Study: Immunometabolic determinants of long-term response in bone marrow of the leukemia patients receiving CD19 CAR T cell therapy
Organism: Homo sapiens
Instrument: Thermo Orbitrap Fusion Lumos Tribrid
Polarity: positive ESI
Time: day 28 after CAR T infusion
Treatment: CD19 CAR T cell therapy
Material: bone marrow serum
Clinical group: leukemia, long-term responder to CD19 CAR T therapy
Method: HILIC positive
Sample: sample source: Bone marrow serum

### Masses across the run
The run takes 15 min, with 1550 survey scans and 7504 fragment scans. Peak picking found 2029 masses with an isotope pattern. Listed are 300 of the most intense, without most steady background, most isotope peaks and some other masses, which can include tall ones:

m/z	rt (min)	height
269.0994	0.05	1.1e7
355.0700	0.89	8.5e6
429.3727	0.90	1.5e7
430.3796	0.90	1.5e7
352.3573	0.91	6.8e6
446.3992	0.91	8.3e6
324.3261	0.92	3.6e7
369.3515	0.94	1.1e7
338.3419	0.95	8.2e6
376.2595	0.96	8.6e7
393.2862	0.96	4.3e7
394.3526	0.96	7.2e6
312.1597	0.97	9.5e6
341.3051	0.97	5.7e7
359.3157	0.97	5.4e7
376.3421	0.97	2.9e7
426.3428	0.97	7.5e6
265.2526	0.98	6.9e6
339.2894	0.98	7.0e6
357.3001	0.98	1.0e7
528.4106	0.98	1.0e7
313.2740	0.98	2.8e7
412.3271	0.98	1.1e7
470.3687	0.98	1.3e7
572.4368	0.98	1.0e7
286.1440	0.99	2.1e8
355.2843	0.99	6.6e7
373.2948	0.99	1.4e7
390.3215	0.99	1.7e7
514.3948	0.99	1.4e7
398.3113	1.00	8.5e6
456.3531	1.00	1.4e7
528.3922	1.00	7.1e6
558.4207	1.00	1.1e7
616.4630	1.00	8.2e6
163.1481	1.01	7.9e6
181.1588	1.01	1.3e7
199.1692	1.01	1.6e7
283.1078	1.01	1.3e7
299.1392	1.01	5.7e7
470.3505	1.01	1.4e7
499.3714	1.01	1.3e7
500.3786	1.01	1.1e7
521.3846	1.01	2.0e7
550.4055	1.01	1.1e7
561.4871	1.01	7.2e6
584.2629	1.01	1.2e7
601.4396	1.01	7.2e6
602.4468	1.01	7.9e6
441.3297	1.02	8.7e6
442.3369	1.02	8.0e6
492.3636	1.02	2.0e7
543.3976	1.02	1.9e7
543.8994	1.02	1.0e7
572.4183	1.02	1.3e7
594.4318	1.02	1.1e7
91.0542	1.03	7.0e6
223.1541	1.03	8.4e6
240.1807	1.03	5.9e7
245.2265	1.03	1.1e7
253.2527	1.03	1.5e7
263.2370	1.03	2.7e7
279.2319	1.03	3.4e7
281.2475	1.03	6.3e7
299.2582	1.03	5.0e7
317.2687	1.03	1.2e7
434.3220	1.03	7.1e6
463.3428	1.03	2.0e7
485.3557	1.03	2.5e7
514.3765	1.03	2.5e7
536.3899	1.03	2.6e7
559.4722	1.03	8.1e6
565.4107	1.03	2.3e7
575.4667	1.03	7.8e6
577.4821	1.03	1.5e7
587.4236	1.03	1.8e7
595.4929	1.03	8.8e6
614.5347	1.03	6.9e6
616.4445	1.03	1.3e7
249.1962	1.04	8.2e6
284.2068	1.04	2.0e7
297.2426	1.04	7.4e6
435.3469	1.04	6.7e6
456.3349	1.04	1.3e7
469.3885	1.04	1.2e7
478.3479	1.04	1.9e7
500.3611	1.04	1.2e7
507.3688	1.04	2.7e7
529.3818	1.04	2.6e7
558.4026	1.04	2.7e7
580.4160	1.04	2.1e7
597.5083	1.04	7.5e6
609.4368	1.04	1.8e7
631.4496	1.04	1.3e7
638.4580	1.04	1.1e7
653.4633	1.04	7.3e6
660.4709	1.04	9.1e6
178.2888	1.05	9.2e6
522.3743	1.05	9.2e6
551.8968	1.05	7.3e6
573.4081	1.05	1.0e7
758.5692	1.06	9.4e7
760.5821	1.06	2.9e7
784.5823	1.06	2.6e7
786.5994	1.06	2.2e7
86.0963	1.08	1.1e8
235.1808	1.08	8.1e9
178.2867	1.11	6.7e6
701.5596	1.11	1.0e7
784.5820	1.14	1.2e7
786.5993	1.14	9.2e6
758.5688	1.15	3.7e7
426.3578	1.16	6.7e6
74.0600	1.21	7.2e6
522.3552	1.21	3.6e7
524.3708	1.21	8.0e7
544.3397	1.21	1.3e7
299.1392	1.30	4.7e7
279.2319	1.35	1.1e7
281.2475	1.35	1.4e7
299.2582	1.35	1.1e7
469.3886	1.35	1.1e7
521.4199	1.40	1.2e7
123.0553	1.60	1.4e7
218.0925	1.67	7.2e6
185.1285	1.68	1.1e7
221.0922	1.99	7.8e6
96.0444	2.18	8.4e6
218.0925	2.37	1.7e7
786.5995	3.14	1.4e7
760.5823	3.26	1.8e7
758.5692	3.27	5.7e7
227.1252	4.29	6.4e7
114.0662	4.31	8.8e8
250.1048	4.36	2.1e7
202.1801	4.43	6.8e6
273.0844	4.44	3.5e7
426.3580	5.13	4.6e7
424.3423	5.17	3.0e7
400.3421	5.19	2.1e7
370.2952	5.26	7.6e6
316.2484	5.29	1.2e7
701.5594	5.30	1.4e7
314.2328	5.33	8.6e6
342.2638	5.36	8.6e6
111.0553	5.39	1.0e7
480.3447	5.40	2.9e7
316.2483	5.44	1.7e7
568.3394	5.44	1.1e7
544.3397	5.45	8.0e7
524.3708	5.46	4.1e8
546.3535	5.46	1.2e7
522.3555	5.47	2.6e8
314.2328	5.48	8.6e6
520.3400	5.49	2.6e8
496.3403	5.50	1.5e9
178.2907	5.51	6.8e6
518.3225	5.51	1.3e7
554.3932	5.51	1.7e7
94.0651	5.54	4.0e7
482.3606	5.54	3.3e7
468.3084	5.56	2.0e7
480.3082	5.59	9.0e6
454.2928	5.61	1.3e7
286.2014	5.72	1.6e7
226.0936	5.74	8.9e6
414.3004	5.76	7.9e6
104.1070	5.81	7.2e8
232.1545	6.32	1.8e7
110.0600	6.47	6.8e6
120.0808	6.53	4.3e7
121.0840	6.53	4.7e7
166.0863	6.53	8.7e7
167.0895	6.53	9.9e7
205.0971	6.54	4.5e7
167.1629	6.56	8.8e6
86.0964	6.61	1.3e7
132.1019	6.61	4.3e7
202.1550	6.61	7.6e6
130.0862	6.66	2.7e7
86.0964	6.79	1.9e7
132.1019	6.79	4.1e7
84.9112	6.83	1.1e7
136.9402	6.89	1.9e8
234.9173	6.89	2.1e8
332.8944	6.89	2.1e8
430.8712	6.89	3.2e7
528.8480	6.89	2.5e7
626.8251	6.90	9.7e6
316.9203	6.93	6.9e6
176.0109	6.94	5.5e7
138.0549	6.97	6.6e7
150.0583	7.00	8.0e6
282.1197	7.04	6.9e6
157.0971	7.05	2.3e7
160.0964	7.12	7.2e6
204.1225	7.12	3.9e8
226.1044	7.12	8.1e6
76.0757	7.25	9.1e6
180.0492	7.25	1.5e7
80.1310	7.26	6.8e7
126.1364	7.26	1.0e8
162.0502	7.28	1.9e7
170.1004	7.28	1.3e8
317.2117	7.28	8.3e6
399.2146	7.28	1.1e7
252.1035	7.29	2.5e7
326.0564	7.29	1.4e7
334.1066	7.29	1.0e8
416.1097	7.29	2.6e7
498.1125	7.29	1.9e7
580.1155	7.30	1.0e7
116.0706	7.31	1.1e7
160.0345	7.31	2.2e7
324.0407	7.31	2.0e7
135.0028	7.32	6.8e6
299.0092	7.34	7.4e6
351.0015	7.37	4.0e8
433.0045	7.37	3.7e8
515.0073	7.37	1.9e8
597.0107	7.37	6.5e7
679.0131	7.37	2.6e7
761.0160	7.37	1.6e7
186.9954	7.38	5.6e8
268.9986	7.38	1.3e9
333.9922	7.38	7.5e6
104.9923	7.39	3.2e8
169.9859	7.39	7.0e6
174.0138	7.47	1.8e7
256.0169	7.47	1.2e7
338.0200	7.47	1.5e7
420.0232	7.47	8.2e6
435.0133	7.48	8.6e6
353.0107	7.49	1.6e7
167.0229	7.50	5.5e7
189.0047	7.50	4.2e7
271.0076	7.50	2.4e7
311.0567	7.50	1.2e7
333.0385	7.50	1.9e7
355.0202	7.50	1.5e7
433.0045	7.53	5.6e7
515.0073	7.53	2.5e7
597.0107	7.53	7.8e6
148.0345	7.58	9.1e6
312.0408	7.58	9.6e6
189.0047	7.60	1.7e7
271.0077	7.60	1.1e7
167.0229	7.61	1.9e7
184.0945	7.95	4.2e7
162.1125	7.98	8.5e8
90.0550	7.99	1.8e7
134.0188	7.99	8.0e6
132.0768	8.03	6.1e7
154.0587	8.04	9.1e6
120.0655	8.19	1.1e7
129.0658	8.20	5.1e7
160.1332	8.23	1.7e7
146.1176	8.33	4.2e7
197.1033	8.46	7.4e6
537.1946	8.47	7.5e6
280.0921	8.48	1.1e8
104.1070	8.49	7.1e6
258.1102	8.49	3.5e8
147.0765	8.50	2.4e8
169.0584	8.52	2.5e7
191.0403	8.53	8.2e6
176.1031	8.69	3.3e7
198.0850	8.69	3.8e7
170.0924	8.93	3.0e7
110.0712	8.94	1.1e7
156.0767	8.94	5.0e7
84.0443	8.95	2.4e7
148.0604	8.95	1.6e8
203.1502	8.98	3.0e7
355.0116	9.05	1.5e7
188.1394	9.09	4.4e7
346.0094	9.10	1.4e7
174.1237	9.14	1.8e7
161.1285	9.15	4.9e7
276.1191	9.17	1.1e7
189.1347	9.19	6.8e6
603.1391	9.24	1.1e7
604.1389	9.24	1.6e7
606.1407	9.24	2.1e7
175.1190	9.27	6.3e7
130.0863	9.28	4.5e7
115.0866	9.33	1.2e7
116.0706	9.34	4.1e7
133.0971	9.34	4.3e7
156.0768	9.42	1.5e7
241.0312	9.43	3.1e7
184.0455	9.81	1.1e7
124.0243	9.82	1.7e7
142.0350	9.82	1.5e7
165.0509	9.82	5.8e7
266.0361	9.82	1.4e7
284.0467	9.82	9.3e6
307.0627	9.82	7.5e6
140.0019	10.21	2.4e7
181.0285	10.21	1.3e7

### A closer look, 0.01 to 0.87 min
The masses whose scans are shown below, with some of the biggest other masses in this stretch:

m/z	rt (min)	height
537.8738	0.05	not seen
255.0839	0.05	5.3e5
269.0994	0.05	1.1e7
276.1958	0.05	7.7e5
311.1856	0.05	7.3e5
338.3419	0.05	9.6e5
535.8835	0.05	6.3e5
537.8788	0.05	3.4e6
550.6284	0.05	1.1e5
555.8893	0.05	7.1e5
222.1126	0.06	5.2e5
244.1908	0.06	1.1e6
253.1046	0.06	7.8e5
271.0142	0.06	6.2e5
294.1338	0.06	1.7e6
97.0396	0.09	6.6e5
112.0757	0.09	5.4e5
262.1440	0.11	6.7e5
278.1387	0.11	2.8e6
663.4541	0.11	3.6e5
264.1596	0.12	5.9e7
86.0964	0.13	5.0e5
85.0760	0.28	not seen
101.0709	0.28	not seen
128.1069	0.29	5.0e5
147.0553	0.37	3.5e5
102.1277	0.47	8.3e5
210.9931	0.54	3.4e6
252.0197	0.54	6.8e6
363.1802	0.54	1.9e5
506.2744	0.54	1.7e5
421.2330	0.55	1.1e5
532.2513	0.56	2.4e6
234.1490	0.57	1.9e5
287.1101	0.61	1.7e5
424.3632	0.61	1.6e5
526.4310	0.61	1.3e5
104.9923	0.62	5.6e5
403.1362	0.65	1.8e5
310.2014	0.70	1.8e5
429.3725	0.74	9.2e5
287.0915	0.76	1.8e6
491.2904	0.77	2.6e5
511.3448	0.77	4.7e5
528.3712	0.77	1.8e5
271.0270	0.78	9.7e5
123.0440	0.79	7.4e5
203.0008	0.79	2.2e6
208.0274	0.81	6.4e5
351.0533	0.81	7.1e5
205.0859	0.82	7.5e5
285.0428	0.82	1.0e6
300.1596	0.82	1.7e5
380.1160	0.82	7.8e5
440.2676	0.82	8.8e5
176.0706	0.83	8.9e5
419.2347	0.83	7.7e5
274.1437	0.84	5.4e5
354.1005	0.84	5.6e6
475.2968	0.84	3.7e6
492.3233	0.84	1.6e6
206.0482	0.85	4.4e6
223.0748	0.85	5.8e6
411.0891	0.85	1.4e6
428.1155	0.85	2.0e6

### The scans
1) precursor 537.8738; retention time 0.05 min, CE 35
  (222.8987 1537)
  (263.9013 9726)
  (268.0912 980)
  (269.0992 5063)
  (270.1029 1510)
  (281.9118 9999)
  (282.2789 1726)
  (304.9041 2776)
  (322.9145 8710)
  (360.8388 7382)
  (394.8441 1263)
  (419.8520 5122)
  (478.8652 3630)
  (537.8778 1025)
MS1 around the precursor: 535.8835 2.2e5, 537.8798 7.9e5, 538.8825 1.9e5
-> Likely inorganic or metal-containing ion.

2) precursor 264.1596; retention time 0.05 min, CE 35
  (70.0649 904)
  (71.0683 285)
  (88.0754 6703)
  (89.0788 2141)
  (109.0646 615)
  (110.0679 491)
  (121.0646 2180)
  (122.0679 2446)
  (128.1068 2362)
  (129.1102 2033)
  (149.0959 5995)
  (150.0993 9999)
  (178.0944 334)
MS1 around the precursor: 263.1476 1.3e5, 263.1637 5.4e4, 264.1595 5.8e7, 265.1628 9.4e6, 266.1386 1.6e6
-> C15H22NO3+; most likely C15H21NO3 as [M+H]+. No structure assigned.
Fragment ions:
149.0959 C10H13O+
128.1068 C7H14NO+
121.0646 C8H9O+
109.0646 C7H9O+
88.0754 C4H10NO+
70.0649 C4H8N+
Structure candidates for C15H21NO3 [M+H]+, most likely first:
1-(4-methoxyphenyl)-2-methyl-2-morpholin-4-ylpropan-1-one, COc1ccc(C(=O)C(C)(C)N2CCOCC2)cc1, p=27%
1-(3-methoxyphenyl)-2-methyl-2-morpholin-4-ylpropan-1-one, COc1cccc(C(=O)C(C)(C)N2CCOCC2)c1, p=5%
2-(4-methoxyphenyl)-2-methyl-1-morpholin-4-ylpropan-1-one, COc1ccc(C(C)(C)C(=O)N2CCOCC2)cc1, p=4%
something else, p=64%

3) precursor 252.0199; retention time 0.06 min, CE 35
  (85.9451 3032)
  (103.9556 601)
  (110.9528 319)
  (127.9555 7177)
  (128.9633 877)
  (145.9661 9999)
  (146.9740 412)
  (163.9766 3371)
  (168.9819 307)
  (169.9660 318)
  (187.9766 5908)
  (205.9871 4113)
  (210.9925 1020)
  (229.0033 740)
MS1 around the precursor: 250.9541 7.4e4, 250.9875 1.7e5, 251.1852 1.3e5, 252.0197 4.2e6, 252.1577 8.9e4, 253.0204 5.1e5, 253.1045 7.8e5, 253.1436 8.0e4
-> Likely inorganic or metal-containing ion.

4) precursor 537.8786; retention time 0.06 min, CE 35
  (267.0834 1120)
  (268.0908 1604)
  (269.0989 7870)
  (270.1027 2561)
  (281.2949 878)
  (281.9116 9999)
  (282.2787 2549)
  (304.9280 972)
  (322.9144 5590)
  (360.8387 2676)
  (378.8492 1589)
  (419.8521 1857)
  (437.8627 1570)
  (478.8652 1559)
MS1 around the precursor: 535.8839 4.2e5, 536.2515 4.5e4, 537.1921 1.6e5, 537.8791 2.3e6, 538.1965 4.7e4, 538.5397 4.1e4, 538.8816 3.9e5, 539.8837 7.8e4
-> Likely inorganic or metal-containing ion.

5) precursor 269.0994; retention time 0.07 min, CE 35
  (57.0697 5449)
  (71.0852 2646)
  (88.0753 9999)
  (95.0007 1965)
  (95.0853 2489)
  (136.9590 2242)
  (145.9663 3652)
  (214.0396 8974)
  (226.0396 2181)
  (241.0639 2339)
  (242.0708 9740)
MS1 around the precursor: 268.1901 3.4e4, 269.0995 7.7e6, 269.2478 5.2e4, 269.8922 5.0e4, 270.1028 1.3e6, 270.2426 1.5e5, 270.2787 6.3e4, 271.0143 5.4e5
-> Composition C17H17OS+; not identified further. This scan alone may not settle the call. Much of the strong signal is not assigned to this ion.

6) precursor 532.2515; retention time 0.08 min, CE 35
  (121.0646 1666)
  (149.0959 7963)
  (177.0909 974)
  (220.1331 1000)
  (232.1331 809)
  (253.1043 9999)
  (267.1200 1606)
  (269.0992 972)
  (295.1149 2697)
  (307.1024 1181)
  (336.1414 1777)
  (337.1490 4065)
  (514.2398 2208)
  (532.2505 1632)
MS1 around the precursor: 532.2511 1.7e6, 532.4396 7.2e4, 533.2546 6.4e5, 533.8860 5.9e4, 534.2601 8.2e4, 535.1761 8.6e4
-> Losses from the precursor: H2O to 514.2398. Tentative formulas, best first: C26H39NNaO9+, score 0.84. The first would be C26H39NO9 as [M+Na]+. Under C26H39NNaO9+: assigned ions: 514.2398 C26H37NNaO8+, 337.1490 C14H25O9+, 336.1414 C15H23NNaO6+, 295.1149 C13H20NaO6+, 269.0992 C11H18NaO6+, 267.1200 C12H20NaO5+, 253.1043 C11H18NaO5+, 232.1331 C14H18NO2+, 220.1331 C13H18NO2+, 177.0909 C11H13O2+, 149.0959 C10H13O+, 121.0646 C8H9O+. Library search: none.

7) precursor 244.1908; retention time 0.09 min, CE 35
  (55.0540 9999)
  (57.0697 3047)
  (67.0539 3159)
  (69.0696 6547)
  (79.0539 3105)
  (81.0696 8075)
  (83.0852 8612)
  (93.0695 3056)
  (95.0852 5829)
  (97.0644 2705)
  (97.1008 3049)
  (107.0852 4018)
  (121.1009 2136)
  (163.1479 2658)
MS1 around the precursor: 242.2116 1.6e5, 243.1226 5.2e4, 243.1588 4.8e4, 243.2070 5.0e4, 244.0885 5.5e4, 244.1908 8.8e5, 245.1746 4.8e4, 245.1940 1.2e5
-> C13H26NO3+; most likely C13H25NO3 as [M+H]+. No structure assigned.
Fragment ions:
163.1479 C12H19+
121.1009 C9H13+
107.0852 C8H11+
97.1008 C7H13+
97.0644 C6H9O+
95.0852 C7H11+
93.0695 C7H9+
83.0852 C6H11+
81.0696 C6H9+
79.0539 C6H7+
69.0696 C5H9+
67.0539 C5H7+
57.0697 C4H9+
55.0540 C4H7+

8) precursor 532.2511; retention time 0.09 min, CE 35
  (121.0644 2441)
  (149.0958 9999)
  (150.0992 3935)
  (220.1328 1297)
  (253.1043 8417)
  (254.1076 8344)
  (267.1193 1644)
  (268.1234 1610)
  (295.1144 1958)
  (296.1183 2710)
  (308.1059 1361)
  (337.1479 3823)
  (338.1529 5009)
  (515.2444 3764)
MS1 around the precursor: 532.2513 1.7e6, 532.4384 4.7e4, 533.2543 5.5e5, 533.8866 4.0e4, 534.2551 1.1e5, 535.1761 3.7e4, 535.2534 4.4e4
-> By mass alone: 149.0958 C10H13O+, 121.0644 C8H9O+. Tentative formulas, best first: C24H42N3O6S2+, score 0.10. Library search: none.

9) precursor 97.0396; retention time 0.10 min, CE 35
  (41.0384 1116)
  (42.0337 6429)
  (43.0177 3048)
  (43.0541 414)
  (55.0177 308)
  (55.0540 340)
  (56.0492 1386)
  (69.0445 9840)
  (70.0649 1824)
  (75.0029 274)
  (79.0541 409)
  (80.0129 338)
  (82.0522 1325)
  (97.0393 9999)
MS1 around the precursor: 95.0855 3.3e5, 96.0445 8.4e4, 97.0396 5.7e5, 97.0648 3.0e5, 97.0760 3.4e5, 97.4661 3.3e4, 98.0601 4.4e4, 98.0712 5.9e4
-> C4H5N2O+; most likely C4H4N2O as [M+H]+. No structure assigned. The spectrum may be mixed.
Fragment ions:
97.0393 C4H5N2O+ (precursor)
69.0445 C3H5N2+
43.0177 C2H3O+
42.0337 C2H4N+
41.0384 C3H5+
Structure candidates for C4H4N2O [M+H]+, most likely first:
1H-imidazole-5-carbaldehyde, O=Cc1cnc[nH]1, p=9%
Pyrimidone, Oc1ncccn1, p=3%
something else, p=88%

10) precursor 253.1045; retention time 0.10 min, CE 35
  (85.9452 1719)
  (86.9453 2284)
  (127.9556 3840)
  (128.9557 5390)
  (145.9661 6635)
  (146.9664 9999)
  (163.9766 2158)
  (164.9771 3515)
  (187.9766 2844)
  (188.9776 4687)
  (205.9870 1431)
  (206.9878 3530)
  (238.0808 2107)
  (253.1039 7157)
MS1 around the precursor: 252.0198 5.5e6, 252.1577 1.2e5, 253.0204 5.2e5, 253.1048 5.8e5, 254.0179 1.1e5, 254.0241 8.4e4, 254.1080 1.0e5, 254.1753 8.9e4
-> No formula scored well. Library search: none.

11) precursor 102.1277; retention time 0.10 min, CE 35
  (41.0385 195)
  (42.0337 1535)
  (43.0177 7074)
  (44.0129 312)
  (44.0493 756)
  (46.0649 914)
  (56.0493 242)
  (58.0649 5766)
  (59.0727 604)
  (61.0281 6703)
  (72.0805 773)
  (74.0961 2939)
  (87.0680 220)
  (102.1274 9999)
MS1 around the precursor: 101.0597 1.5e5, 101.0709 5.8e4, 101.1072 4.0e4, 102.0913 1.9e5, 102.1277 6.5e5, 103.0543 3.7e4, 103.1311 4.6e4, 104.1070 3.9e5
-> Composition C6H16N+; not identified further.

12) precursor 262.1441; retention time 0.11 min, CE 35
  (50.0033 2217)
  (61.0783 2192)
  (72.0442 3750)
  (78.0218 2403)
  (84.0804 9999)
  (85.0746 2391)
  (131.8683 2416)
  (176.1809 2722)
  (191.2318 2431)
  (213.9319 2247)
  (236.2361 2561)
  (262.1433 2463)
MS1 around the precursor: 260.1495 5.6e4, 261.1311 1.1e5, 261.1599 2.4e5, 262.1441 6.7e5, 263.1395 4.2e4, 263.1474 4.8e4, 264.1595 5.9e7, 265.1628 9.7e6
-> Best ion formula, uncertain: C15H20NO3+. This scan alone may not settle the call.

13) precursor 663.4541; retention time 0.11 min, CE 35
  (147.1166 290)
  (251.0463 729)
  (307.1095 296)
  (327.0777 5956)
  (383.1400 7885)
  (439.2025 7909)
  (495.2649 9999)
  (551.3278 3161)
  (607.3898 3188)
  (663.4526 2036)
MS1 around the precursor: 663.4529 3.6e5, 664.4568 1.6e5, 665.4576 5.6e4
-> Likely Tris(2,4-di-tert-butylphenyl)phosphate, CC(C)(C)c1ccc(OP(=O)(Oc2ccc(C(C)(C)C)cc2C(C)(C)C)Oc2ccc(C(C)(C)C)cc2C(C)(C)C)c(C(C)(C)C)c1 or a close isomer (C42H63O4P, [M+H]+). Class: Organic phosphoric acids and derivatives.
Fragment ions:
663.4526 C42H64O4P+ (precursor)
607.3898 C38H56O4P+
551.3278 C34H48O4P+
495.2649 C30H40O4P+
439.2025 C26H32O4P+
383.1400 C22H24O4P+
327.0777 C18H16O4P+
251.0463 C12H12O4P+
Structure candidates for C42H63O4P [M+H]+, most likely first:
Tris(2,4-di-tert-butylphenyl)phosphate, CC(C)(C)c1ccc(OP(=O)(Oc2ccc(C(C)(C)C)cc2C(C)(C)C)Oc2ccc(C(C)(C)C)cc2C(C)(C)C)c(C(C)(C)C)c1, p=31%
tris(3,5-ditert-butylphenyl) phosphate, CC(C)(C)c1cc(OP(=O)(Oc2cc(C(C)(C)C)cc(C(C)(C)C)c2)Oc2cc(C(C)(C)C)cc(C(C)(C)C)c2)cc(C(C)(C)C)c1, p=5%
tris[2-(2,4,4-trimethylpentan-2-yl)phenyl] phosphate, CC(C)(C)CC(C)(C)c1ccccc1OP(=O)(Oc1ccccc1C(C)(C)CC(C)(C)C)Oc1ccccc1C(C)(C)CC(C)(C)C, p=5%
something else, p=59%

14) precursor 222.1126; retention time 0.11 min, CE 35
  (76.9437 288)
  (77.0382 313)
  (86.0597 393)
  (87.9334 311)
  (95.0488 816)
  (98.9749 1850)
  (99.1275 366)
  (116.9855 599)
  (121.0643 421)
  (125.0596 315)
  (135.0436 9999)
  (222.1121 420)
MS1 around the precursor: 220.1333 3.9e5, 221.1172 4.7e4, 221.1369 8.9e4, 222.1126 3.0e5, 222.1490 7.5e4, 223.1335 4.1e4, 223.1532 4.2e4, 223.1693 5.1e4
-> Composition C12H16NO3+; not identified further.
Fragment ions:
222.1121 C12H16NO3+ (precursor)
135.0436 C8H7O2+
121.0643 C8H9O+
95.0488 C6H7O+

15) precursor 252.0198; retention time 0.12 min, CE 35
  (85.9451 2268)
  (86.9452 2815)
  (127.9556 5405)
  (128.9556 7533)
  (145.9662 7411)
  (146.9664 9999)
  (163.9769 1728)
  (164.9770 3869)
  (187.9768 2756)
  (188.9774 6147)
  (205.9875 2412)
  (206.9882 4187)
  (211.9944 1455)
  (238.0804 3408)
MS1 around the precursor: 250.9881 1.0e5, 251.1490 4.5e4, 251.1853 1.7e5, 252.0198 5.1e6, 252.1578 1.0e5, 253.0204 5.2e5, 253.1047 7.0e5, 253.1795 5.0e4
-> Likely inorganic or metal-containing ion.

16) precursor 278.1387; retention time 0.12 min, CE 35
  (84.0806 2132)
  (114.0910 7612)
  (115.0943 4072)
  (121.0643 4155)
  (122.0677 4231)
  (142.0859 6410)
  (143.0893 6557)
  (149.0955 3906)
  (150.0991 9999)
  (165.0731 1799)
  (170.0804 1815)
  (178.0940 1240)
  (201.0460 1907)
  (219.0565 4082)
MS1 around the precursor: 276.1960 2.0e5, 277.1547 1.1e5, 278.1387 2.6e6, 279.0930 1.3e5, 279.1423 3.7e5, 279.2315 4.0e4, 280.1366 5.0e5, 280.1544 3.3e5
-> Composition C15H20NO4+; not identified further. This scan alone may not settle the call. Much of the strong signal is not assigned to this ion.

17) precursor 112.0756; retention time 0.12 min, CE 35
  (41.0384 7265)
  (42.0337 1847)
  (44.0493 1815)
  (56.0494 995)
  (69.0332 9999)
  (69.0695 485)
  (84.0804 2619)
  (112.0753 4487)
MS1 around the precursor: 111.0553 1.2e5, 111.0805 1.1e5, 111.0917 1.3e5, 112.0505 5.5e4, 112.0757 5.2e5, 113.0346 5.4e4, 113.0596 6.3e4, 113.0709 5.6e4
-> Composition C6H10NO+; not identified further.
Fragment ions:
112.0753 C6H10NO+ (precursor)
84.0804 C5H10N+
69.0695 C5H9+
69.0332 C4H5O+
56.0494 C3H6N+
44.0493 C2H6N+
42.0337 C2H4N+
41.0384 C3H5+

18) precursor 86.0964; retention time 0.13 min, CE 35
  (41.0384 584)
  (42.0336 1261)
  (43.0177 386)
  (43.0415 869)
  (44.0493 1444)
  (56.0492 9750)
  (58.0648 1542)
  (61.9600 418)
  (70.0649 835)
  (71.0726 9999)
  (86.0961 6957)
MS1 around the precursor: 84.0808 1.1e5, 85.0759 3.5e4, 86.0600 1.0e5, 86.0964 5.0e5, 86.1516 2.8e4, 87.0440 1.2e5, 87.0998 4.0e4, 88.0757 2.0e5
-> Composition C5H12N+; not identified further. Possibly formed in the source.
Fragment ions:
86.0961 C5H12N+ (precursor)
70.0649 C4H8N+
58.0648 C3H8N+
56.0492 C3H6N+
44.0493 C2H6N+
42.0336 C2H4N+
41.0384 C3H5+

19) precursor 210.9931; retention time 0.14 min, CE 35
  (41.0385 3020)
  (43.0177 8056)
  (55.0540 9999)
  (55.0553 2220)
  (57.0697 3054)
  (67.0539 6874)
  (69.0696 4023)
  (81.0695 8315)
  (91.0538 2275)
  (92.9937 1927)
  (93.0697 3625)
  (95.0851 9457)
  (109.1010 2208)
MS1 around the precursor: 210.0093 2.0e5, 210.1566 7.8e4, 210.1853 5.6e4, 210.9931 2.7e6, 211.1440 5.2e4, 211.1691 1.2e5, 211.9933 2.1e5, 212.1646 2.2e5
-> No formula scored well. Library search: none.

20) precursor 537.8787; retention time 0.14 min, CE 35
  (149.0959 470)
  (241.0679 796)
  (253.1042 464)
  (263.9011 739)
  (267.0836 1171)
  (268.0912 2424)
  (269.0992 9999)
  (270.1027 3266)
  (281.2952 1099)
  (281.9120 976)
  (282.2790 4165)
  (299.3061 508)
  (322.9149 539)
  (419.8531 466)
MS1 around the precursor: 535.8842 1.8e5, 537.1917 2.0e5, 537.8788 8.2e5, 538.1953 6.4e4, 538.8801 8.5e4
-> Likely inorganic or metal-containing ion. This scan alone may not settle the call.

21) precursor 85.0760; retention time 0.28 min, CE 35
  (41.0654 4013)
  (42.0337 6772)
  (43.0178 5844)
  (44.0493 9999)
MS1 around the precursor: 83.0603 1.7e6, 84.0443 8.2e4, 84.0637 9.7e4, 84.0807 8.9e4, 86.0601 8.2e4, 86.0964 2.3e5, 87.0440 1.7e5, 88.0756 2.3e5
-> Composition C4H9N2+; not identified further.
Fragment ions:
44.0493 C2H6N+
42.0337 C2H4N+

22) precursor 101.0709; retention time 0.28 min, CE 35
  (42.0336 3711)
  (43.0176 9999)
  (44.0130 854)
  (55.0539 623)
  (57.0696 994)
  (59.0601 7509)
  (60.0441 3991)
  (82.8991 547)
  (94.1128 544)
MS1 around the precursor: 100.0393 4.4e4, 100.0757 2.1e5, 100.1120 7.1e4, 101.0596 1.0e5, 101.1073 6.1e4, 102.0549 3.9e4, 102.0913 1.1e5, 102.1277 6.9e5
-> Composition C4H9N2O+; not identified further.
Fragment ions:
60.0441 C2H6NO+
59.0601 C2H7N2+
44.0130 CH2NO+
43.0176 C2H3O+
42.0336 C2H4N+

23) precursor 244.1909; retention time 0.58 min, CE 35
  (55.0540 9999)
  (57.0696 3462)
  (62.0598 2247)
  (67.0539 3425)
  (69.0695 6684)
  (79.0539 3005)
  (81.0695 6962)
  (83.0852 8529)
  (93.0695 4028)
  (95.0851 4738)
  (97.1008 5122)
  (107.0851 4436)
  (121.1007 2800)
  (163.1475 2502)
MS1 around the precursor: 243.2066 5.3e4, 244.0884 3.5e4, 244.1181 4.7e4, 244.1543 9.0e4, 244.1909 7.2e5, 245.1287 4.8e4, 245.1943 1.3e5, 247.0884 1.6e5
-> C13H26NO3+; most likely C13H25NO3 as [M+H]+. No structure assigned.
Fragment ions:
163.1475 C12H19+
121.1007 C9H13+
107.0851 C8H11+
97.1008 C7H13+
95.0851 C7H11+
93.0695 C7H9+
83.0852 C6H11+
81.0695 C6H9+
79.0539 C6H7+
69.0695 C5H9+
67.0539 C5H7+
62.0598 C2H8NO+
57.0696 C4H9+
55.0540 C4H7+

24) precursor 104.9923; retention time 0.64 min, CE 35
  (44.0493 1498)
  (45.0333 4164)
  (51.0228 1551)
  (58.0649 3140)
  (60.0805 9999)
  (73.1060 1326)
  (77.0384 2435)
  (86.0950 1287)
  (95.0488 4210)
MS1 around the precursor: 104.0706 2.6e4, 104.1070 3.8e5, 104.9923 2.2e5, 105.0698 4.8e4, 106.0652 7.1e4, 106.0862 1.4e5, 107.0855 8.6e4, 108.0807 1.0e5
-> No formula scored well. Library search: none.

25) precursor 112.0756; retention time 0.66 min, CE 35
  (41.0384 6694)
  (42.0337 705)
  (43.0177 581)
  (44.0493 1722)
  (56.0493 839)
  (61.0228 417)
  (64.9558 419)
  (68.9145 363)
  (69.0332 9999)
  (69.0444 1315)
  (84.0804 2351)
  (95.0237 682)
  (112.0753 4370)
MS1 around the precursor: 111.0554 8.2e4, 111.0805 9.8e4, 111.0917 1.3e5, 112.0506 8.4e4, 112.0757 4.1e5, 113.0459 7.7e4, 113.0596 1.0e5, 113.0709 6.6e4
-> Composition C6H10NO+; not identified further.
Fragment ions:
112.0753 C6H10NO+ (precursor)
84.0804 C5H10N+
69.0332 C4H5O+
56.0493 C3H6N+
44.0493 C2H6N+
43.0177 C2H3O+
42.0337 C2H4N+
41.0384 C3H5+

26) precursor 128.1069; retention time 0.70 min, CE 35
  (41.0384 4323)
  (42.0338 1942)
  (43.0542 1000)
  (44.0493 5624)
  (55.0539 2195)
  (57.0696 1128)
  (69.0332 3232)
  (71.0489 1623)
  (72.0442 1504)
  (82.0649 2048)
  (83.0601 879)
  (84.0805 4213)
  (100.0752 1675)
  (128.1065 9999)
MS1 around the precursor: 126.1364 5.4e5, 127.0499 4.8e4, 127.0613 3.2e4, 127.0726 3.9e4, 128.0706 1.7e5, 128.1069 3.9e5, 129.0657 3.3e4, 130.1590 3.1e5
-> Composition C7H14NO+; not identified further.
Fragment ions:
128.1065 C7H14NO+ (precursor)
100.0752 C5H10NO+
84.0805 C5H10N+
82.0649 C5H8N+
72.0442 C3H6NO+
71.0489 C4H7O+
69.0332 C4H5O+
57.0696 C4H9+
55.0539 C4H7+
44.0493 C2H6N+
43.0542 C3H7+
42.0338 C2H4N+
41.0384 C3H5+

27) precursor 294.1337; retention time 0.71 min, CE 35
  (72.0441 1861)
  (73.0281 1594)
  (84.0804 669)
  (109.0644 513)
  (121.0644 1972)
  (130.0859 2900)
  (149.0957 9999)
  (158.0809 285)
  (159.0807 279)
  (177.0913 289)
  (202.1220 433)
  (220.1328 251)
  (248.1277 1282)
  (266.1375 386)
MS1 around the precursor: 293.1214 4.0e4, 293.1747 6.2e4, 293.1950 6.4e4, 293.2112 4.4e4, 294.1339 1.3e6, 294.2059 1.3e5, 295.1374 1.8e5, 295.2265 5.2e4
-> C15H20NO5+; most likely C15H19NO5 as [M+H]+. No structure assigned.
Fragment ions:
248.1277 C14H18NO3+
202.1220 C13H16NO+
149.0957 C10H13O+
130.0859 C6H12NO2+
121.0644 C8H9O+
109.0644 C7H9O+
84.0804 C5H10N+
73.0281 C3H5O2+
72.0441 C3H6NO+

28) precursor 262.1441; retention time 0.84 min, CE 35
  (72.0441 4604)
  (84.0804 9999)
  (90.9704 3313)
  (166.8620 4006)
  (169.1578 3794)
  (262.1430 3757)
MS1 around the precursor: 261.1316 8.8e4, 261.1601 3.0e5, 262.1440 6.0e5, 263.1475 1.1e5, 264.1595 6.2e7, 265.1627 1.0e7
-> Best ion formula, uncertain: C15H20NO3+. This scan alone may not settle the call.
Fragment ions:
262.1430 C15H20NO3+ (precursor)
84.0804 C5H10N+
72.0441 C3H6NO+
Structure candidates for C15H19NO3 [M+H]+, most likely first:
2-(4-acetylphenoxy)-1-piperidin-1-ylethanone, CC(=O)c1ccc(OCC(=O)N2CCCCC2)cc1, p=10%
something else, p=90%

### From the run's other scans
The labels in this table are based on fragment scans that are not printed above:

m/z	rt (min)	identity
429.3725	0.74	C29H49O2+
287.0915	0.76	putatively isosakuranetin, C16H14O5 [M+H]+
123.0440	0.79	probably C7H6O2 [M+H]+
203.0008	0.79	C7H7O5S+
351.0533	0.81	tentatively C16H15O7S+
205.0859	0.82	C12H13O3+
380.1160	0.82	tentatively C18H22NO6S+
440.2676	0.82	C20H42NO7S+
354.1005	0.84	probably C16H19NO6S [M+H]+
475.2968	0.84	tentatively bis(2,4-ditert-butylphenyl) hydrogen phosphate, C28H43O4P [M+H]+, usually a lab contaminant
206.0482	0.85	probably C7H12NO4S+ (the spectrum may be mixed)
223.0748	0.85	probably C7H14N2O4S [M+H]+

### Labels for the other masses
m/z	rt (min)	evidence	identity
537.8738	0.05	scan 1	probably an inorganic or metal-containing ion (not in the survey scan, so doubtful)
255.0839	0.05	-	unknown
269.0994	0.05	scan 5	probably C17H17OS+ (the spectrum may be mixed)
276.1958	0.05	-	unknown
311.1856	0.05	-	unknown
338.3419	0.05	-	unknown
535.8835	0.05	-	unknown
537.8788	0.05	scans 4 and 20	probably an inorganic or metal-containing ion
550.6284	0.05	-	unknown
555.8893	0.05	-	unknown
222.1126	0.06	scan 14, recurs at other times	C12H16NO3+ (perhaps background, or a peak's tail)
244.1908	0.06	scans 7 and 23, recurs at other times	probably C13H25NO3 [M+H]+ (perhaps background, or a peak's tail)
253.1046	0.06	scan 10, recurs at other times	unknown (perhaps background, or a peak's tail)
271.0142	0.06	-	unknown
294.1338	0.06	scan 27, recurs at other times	probably C15H19NO5 [M+H]+ (perhaps background, or a peak's tail)
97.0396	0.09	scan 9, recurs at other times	probably C4H4N2O [M+H]+ (the spectrum may be mixed) (perhaps background, or a peak's tail)
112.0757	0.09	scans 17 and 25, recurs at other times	C6H10NO+ (perhaps background, or a peak's tail)
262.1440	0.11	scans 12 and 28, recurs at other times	tentatively C15H20NO3+ (perhaps background, or a peak's tail)
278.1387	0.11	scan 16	probably C15H20NO4+ (the spectrum may be mixed)
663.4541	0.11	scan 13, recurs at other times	likely Tris(2,4-di-tert-butylphenyl)phosphate or an isomer, C42H63O4P [M+H]+, usually a lab contaminant (perhaps background, or a peak's tail)
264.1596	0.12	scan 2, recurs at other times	probably C15H21NO3 [M+H]+ (perhaps background, or a peak's tail)
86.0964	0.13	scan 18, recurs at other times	C5H12N+ (perhaps background, or a peak's tail)
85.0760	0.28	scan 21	C4H9N2+ (not in the survey scan, so doubtful)
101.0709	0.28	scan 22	C4H9N2O+ (not in the survey scan, so doubtful)
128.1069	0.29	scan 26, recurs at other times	C7H14NO+ (perhaps background, or a peak's tail)
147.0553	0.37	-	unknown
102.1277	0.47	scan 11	probably C6H16N+
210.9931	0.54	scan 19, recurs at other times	unknown (perhaps background, or a peak's tail)
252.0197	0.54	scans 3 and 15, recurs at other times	probably an inorganic or metal-containing ion (perhaps background, or a peak's tail)
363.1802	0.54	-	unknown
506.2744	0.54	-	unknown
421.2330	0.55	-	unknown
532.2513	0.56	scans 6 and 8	unknown
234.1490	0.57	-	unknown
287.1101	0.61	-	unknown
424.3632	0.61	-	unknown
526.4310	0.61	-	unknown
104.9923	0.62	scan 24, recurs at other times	unknown (perhaps background, or a peak's tail)
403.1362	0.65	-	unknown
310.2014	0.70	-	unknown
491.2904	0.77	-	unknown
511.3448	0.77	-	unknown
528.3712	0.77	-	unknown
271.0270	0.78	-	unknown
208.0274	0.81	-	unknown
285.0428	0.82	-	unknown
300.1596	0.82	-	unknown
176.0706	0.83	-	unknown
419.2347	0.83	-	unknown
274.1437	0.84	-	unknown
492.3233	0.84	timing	probably [M+NH4]+ of the molecule that gives 475.2968 (C28H43O4P), usually a lab contaminant
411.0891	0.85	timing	probably [2M+H]+ of the molecule that gives 206.0482 (C7H11NO4S)
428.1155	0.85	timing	probably [2M+NH4]+ of the molecule that gives 206.0482 (C7H11NO4S)

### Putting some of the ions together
- At 0.84 min, 2 masses probably come from one molecule, tentatively bis(2,4-ditert-butylphenyl) hydrogen phosphate (C28H43O4P), usually a lab contaminant: 475.2968 [M+H]+ and 492.3233 [M+NH4]+.
- At 0.85 min, 3 masses probably come from one molecule, C7H11NO4S: 206.0482 [M+H]+, 411.0891 [2M+H]+ and 428.1155 [2M+NH4]+.